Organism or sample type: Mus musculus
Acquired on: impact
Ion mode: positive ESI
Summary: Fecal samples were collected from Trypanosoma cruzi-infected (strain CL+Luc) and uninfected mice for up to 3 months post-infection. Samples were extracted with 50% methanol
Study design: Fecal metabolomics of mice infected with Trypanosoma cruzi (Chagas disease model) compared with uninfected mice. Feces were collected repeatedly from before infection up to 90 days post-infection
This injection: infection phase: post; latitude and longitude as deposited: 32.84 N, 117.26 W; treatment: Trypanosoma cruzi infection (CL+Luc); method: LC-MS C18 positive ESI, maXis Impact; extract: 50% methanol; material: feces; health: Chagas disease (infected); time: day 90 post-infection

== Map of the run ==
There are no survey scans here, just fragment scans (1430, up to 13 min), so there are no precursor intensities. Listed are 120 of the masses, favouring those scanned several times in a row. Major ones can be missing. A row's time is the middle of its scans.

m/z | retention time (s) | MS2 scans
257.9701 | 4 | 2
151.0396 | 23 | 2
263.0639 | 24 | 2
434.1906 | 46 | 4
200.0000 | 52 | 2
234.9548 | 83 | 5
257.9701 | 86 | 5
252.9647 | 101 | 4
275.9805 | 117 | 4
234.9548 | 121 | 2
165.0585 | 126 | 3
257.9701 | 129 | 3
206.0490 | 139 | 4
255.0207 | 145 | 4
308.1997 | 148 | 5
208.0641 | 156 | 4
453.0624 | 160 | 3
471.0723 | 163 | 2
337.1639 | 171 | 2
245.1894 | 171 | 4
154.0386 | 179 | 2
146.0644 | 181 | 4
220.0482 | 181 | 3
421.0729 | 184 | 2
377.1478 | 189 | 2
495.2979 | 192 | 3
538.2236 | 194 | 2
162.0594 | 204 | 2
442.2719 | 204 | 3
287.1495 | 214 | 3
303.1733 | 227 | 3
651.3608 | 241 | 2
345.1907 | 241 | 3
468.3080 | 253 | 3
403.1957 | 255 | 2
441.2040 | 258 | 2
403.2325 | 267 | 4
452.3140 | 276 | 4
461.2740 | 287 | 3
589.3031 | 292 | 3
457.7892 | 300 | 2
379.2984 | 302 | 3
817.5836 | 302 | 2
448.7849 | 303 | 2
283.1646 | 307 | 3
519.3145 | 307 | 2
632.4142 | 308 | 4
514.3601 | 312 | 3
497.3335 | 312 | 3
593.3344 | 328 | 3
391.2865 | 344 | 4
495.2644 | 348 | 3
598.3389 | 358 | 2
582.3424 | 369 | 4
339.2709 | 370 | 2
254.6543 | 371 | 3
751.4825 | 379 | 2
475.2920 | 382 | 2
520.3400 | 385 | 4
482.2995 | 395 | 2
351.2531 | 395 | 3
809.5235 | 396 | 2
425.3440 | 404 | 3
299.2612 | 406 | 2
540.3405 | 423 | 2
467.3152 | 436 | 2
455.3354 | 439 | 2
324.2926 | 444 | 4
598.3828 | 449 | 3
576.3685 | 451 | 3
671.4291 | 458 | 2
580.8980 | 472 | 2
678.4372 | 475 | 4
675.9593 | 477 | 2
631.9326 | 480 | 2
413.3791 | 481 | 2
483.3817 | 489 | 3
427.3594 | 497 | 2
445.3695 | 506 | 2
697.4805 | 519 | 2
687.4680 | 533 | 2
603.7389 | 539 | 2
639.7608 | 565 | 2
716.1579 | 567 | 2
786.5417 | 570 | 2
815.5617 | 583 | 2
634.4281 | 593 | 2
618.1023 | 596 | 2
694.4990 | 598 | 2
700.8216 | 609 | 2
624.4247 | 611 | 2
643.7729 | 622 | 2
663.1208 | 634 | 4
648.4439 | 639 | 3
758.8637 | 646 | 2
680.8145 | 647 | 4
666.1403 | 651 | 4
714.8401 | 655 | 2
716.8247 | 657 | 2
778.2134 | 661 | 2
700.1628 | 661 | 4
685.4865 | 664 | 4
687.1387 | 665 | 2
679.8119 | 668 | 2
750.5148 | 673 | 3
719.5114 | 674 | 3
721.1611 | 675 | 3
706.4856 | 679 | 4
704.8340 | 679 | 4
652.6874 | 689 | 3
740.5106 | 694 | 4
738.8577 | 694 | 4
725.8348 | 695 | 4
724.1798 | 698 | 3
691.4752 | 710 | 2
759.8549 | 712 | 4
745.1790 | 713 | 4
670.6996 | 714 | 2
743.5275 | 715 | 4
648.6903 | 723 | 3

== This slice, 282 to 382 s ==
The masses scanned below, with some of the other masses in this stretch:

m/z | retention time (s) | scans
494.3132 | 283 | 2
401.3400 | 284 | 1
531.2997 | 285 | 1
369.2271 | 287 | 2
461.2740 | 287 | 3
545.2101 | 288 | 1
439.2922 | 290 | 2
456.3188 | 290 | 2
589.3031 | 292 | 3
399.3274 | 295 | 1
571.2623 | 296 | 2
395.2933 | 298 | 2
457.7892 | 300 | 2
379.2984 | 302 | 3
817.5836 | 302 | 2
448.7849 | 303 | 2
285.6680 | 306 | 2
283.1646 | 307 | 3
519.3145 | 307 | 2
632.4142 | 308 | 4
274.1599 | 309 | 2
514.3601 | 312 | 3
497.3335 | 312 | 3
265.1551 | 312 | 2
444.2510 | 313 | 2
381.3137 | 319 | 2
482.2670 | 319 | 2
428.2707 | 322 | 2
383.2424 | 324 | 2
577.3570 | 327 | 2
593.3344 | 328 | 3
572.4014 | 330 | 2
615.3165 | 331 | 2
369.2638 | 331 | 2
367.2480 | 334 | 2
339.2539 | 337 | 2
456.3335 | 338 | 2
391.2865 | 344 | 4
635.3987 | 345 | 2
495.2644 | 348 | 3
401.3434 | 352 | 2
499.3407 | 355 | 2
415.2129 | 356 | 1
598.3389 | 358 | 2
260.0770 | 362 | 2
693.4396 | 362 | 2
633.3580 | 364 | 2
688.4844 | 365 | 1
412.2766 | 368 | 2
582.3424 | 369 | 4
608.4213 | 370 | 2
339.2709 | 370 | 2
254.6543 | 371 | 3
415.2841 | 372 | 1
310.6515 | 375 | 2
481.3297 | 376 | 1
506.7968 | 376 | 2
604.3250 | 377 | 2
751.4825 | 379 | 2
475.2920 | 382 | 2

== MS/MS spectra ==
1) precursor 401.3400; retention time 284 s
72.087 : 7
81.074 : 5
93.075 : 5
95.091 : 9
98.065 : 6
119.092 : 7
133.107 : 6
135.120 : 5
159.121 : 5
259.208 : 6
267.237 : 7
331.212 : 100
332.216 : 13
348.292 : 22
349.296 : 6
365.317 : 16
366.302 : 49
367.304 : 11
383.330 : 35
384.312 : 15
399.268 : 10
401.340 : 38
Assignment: Ion C22H45N2O4+, likely [M+H]+ of C22H44N2O4; structure open. Confidence 0.91.
Peak assignments:
- 401.340 C22H45N2O4+ precursor
- 384.312 C22H42NO4+
- 383.330 C22H43N2O3+
- 366.302 C22H40NO3+
- 365.317 C22H41N2O2+
- 348.292 C22H38NO2+

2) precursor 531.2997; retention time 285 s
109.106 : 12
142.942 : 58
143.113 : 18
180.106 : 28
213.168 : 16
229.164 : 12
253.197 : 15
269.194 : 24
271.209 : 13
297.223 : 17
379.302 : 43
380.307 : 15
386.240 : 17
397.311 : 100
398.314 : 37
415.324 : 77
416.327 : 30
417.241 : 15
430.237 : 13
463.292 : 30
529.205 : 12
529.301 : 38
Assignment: Best ion formula, uncertain: C27H47O8S+. Confidence 0.69. Class: Steroids and steroid derivatives.
Peak assignments:
- 415.324 C24H47O3S+
- 397.311 C24H45O2S+
- 379.302 C24H43OS+
- 297.223 C18H33OS+
- 229.164 C13H25OS+
- 213.168 C13H25S+

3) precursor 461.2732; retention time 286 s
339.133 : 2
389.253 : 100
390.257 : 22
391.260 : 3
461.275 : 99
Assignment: Ion C21H42NaO9+, likely [M+Na]+ of C21H42O9; structure open. Confidence 0.78.
Possible structures for C21H42O9 [M+Na]+ (probability):
- 24% CC(O)COC(C)COC(C)COC(C)COC(C)COC(C)COCCC(=O)O
- 11% CC(O)COC(C)COC(C)COC(C)COC(C)COC(C)COC(C)C(=O)O (in silico)
- 65% something else

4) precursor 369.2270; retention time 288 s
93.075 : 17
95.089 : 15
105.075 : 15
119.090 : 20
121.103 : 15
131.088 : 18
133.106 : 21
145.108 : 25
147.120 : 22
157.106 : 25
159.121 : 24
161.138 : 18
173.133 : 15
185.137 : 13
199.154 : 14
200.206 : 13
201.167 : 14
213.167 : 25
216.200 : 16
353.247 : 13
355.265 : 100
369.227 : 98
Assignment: Ion formula C18H34NaO6+; adduct and structure open. Another ion of the same compound would help confirm this. Some main peaks are unassigned, so the spectrum may be mixed.

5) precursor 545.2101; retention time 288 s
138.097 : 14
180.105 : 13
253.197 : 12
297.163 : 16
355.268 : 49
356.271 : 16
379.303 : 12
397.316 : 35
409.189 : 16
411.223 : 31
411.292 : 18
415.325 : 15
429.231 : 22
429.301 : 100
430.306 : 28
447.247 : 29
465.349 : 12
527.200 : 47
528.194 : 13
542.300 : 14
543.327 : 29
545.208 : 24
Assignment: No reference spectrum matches. No confident formula. Neutral losses: H2O to 527.200.

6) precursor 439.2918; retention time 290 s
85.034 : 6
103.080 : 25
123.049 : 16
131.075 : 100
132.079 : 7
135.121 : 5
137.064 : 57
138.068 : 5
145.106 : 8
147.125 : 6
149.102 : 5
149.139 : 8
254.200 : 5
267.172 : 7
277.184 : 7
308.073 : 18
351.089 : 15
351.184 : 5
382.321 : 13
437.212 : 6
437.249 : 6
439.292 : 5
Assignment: Appears at about the same time as scan 3, and the two masses fit one molecule, C21H42O9, as [M+Na]+ there and [M+H]+ here. Going by this scan only: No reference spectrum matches. No confident formula. Fragments with one fitting formula: 149.139 C5H17N4O+, 147.125 C5H15N4O+.

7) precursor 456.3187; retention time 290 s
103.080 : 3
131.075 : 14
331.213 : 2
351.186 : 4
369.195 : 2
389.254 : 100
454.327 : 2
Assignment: Elutes with scan 3, and the two masses fit one molecule, C21H42O9, as [M+Na]+ there and [M+NH4]+ here. So this ion is probably C21H46NO9+.

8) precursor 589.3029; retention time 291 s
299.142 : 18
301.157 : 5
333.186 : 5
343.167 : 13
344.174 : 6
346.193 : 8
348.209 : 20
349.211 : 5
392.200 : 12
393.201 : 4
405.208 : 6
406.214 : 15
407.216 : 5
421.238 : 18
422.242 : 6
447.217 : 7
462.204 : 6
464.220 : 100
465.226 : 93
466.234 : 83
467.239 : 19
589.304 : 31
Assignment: Ion C33H41N4O6+, likely [M+H]+ of C33H40N4O6; structure open. Confidence 0.87. Class: Tetrapyrroles and derivatives.
Possible structures for C33H40N4O6 [M+H]+ (probability):
- 13% CC=C1C(=CC2=NC(=Cc3[nH]c(CC4NC(=O)C(CC)=C4C)c(C)c3CCC(=O)O)C(CCC(=O)O)=C2C)NC(=O)C1C (in silico)
- 87% something else
Peak assignments:
- 589.304 C33H41N4O6+ precursor
- 466.234 C26H32N3O5+
- 465.226 C28H33O6+
- 447.217 C28H31O5+
- 406.214 C24H28N3O3+
- 348.209 C22H26N3O+
- 346.193 C22H24N3O+
- 301.157 C17H21N2O3+

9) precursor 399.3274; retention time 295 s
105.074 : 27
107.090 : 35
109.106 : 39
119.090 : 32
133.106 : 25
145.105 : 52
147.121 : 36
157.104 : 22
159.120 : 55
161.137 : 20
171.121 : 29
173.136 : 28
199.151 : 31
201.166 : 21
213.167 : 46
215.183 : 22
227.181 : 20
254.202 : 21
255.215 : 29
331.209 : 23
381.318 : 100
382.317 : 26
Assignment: Ion formula C27H43O2+; adduct and structure open. This scan alone may not settle the call. Some main peaks are unassigned, so the spectrum may be mixed.

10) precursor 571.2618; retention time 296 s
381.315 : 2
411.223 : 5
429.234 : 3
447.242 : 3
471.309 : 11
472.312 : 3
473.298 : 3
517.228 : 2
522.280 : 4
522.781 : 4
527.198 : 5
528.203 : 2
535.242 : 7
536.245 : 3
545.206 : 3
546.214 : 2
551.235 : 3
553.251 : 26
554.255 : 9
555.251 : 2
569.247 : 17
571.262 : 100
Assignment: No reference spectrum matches. No confident formula. Neutral losses: H2O to 553.251, 2 H2O to 535.242.

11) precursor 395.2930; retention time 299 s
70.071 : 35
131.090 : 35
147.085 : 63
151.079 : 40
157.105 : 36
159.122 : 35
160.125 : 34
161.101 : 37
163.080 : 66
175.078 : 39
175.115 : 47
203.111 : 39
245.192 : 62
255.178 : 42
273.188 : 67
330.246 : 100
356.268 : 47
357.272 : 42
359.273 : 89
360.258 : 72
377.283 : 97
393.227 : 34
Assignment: Ion formula C22H39N2O4+; adduct and structure open. This scan alone may not settle the call. Some main peaks are unassigned, so the spectrum may be mixed.

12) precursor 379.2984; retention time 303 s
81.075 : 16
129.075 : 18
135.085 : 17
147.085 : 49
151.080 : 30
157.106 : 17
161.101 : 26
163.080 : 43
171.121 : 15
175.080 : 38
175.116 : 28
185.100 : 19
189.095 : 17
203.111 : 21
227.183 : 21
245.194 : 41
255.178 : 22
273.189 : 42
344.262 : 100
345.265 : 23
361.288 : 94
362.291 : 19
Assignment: Best ion formula, uncertain: C22H39N2O3+. Some main peaks are unassigned, so the spectrum may be mixed.

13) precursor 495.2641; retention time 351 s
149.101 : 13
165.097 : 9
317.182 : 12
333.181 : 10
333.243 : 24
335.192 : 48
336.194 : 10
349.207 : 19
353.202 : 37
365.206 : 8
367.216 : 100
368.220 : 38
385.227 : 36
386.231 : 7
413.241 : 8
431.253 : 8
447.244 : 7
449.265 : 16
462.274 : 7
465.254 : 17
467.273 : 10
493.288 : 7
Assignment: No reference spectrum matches. No confident formula. Neutral losses: CO to 467.273, CH2O to 465.254, C6H10O4 to 349.207.

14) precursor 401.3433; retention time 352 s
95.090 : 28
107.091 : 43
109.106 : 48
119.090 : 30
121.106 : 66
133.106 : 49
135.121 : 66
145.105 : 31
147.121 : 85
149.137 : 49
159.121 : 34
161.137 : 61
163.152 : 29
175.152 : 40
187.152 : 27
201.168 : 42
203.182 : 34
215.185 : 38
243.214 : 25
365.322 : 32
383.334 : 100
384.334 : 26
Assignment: Ion formula C27H45O2+; adduct and structure open. Some main peaks are unassigned, so the spectrum may be mixed.

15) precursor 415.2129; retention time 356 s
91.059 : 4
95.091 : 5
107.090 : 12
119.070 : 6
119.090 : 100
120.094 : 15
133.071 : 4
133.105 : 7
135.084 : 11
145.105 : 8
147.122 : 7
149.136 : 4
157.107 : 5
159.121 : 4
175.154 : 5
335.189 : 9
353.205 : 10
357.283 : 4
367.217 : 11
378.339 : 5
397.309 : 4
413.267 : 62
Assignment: Best ion formula, uncertain: C24H31O6+.

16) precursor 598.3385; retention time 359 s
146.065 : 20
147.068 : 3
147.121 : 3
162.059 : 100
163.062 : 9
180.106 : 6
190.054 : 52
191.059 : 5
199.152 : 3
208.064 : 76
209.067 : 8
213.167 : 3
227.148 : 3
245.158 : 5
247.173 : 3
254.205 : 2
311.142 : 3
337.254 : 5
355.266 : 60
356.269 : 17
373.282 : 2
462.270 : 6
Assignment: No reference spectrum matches. Ranked ion formulas (unconfirmed): C31H52NO8S+, score 0.08.

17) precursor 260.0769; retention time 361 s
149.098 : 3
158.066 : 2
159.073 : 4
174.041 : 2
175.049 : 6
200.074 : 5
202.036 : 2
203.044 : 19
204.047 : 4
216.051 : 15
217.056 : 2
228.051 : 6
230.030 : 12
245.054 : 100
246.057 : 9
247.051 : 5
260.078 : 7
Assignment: Ion C14H14NO2S+, likely [M+H]+ of C14H13NO2S; structure open. Confidence 0.87.
Peak assignments:
- 260.078 C14H14NO2S+ precursor
- 230.030 C12H8NO2S+
- 228.051 C13H10NOS+
- 216.051 C12H10NOS+

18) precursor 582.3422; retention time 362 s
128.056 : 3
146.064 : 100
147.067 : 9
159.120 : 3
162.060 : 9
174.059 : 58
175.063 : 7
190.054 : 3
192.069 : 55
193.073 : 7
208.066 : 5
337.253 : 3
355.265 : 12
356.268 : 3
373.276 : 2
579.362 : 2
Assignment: Best ion formula, uncertain: C34H48NO7+. This scan alone may not settle the call. Some main peaks are unassigned, so the spectrum may be mixed.

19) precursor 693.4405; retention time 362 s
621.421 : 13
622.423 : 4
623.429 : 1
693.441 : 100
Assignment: Ion C33H66NaO13+, likely [M+Na]+ of C33H66O13; structure open. Another ion of the same compound would help confirm this. Confidence 0.88.

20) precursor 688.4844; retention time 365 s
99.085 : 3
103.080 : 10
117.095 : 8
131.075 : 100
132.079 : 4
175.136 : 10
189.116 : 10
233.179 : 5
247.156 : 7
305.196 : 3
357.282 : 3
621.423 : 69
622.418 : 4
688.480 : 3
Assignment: Appears at about the same time as scan 19, and the two masses fit one molecule, C33H66O13, as [M+Na]+ there and [M+NH4]+ here. That would make the ion C33H70NO13+.
Peak assignments:
- 622.418 C31H60NO11+
- 621.423 C32H61O11+
- 247.156 C12H23O5+

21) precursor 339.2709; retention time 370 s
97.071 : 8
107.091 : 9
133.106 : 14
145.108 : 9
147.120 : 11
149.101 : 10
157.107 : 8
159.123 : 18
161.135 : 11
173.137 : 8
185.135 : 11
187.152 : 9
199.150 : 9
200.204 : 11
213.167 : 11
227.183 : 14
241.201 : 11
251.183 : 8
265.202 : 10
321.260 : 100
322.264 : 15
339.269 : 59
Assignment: Best ion formula, uncertain: C24H35O+. Confidence 0.52.
Peak assignments:
- 339.269 C24H35O+ precursor
- 321.260 C24H33+
- 251.183 C19H23+
- 227.183 C17H23+
- 213.167 C16H21+
- 199.150 C15H19+
- 185.135 C14H17+

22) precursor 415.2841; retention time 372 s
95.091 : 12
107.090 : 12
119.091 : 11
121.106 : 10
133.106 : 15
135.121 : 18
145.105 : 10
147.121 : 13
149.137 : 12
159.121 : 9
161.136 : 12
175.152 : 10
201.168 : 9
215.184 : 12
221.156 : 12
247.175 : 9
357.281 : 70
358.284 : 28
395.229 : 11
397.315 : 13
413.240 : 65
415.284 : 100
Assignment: Ion formula C24H40NaO4+; adduct and structure open. This scan alone may not settle the call.

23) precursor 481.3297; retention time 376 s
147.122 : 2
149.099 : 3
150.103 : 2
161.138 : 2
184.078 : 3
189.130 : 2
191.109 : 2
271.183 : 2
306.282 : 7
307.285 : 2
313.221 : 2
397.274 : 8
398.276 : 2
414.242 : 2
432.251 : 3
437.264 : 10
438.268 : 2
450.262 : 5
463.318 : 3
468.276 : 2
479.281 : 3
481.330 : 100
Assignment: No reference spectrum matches. No confident formula. Neutral losses: H2O to 463.318.

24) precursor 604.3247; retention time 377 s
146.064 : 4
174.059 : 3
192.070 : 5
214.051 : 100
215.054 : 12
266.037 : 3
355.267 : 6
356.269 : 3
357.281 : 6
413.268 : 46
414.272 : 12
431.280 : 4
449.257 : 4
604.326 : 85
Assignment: Best ion formula, uncertain: C34H47NNaO7+. Confidence 0.64.
Possible structures for C34H47NO7 [M+Na]+ (probability):
- 23% CC(CCC(=O)O)C1CCC2C3C(O)CC4CC(OC(=O)CC5C(=O)Nc6ccccc65)CCC4(C)C3CC(O)C12C (in silico)
- 77% something else

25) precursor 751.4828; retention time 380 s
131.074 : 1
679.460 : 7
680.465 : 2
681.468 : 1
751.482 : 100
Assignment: Best ion formula, uncertain: C36H72NaO14+. Another ion of the same compound would help confirm this. Confidence 0.79.

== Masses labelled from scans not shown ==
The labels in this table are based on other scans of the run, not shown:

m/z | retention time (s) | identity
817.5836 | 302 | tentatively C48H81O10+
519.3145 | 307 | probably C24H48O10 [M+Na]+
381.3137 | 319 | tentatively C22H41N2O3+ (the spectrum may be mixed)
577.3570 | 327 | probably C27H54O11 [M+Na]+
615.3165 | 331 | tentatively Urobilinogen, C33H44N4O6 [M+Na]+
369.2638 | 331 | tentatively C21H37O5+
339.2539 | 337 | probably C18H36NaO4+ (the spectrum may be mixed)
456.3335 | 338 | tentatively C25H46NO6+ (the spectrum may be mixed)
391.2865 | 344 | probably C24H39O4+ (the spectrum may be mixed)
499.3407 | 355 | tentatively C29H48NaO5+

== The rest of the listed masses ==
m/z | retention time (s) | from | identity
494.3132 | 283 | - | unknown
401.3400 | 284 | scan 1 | probably C22H44N2O4 [M+H]+
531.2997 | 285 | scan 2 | tentatively C27H47O8S+
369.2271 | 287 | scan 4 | probably C18H34NaO6+ (the spectrum may be mixed)
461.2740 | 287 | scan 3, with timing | probably [M+Na]+ of the molecule that gives 456.3188 (C21H42O9)
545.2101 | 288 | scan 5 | unknown
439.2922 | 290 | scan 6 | unknown
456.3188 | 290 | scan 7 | probably C21H42O9 [M+NH4]+
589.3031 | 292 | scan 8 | probably C33H40N4O6 [M+H]+
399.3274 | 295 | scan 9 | probably C27H43O2+ (the spectrum may be mixed)
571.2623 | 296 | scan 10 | unknown
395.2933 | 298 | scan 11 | probably C22H39N2O4+ (the spectrum may be mixed)
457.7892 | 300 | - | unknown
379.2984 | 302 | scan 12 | tentatively C22H39N2O3+ (the spectrum may be mixed)
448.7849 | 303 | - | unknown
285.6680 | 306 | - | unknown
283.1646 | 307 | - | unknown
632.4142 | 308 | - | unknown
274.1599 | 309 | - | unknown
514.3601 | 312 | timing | probably [M+NH4]+ of the molecule that gives 519.3145 (C24H48O10)
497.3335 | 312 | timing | probably [M+H]+ of the molecule that gives 519.3145 (C24H48O10)
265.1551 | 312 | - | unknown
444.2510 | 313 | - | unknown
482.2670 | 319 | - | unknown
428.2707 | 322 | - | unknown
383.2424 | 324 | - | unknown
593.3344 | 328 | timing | probably [M+H]+ of the molecule that gives 615.3165 (tentatively Urobilinogen)
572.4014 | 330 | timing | probably [M+NH4]+ of the molecule that gives 577.3570 (C27H54O11)
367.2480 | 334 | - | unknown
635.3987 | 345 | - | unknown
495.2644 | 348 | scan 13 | unknown
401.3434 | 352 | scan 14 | probably C27H45O2+ (the spectrum may be mixed)
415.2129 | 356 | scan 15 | tentatively C24H31O6+
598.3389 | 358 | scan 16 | unknown
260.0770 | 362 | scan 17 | probably C14H13NO2S [M+H]+
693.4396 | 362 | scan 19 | probably C33H66O13 [M+Na]+
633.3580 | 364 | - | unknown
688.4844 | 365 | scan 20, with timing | probably [M+NH4]+ of the molecule that gives 693.4396 (C33H66O13)
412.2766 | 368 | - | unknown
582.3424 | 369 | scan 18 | tentatively C34H48NO7+ (the spectrum may be mixed)
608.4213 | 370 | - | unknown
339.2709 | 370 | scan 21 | tentatively C24H35O+
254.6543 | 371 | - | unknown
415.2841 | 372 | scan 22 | probably C24H40NaO4+
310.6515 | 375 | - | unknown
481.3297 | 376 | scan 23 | unknown
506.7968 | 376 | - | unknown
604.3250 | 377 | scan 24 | tentatively C34H47NNaO7+
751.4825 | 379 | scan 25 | tentatively C36H72NaO14+
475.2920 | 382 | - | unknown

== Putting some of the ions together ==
- At 290 s, 2 masses probably come from one molecule, C21H42O9: 456.3188 [M+NH4]+ and 461.2740 [M+Na]+.
- At 307 s, 3 masses probably come from one molecule, C24H48O10: 519.3145 [M+Na]+, 497.3335 [M+H]+ and 514.3601 [M+NH4]+.
- At 327 s, 2 masses probably come from one molecule, C27H54O11: 577.3570 [M+Na]+ and 572.4014 [M+NH4]+.
- At 331 s, 2 masses probably come from one molecule, tentatively Urobilinogen (C33H44N4O6): 615.3165 [M+Na]+ and 593.3344 [M+H]+.
- At 362 s, 2 masses probably come from one molecule, C33H66O13: 693.4396 [M+Na]+ and 688.4844 [M+NH4]+.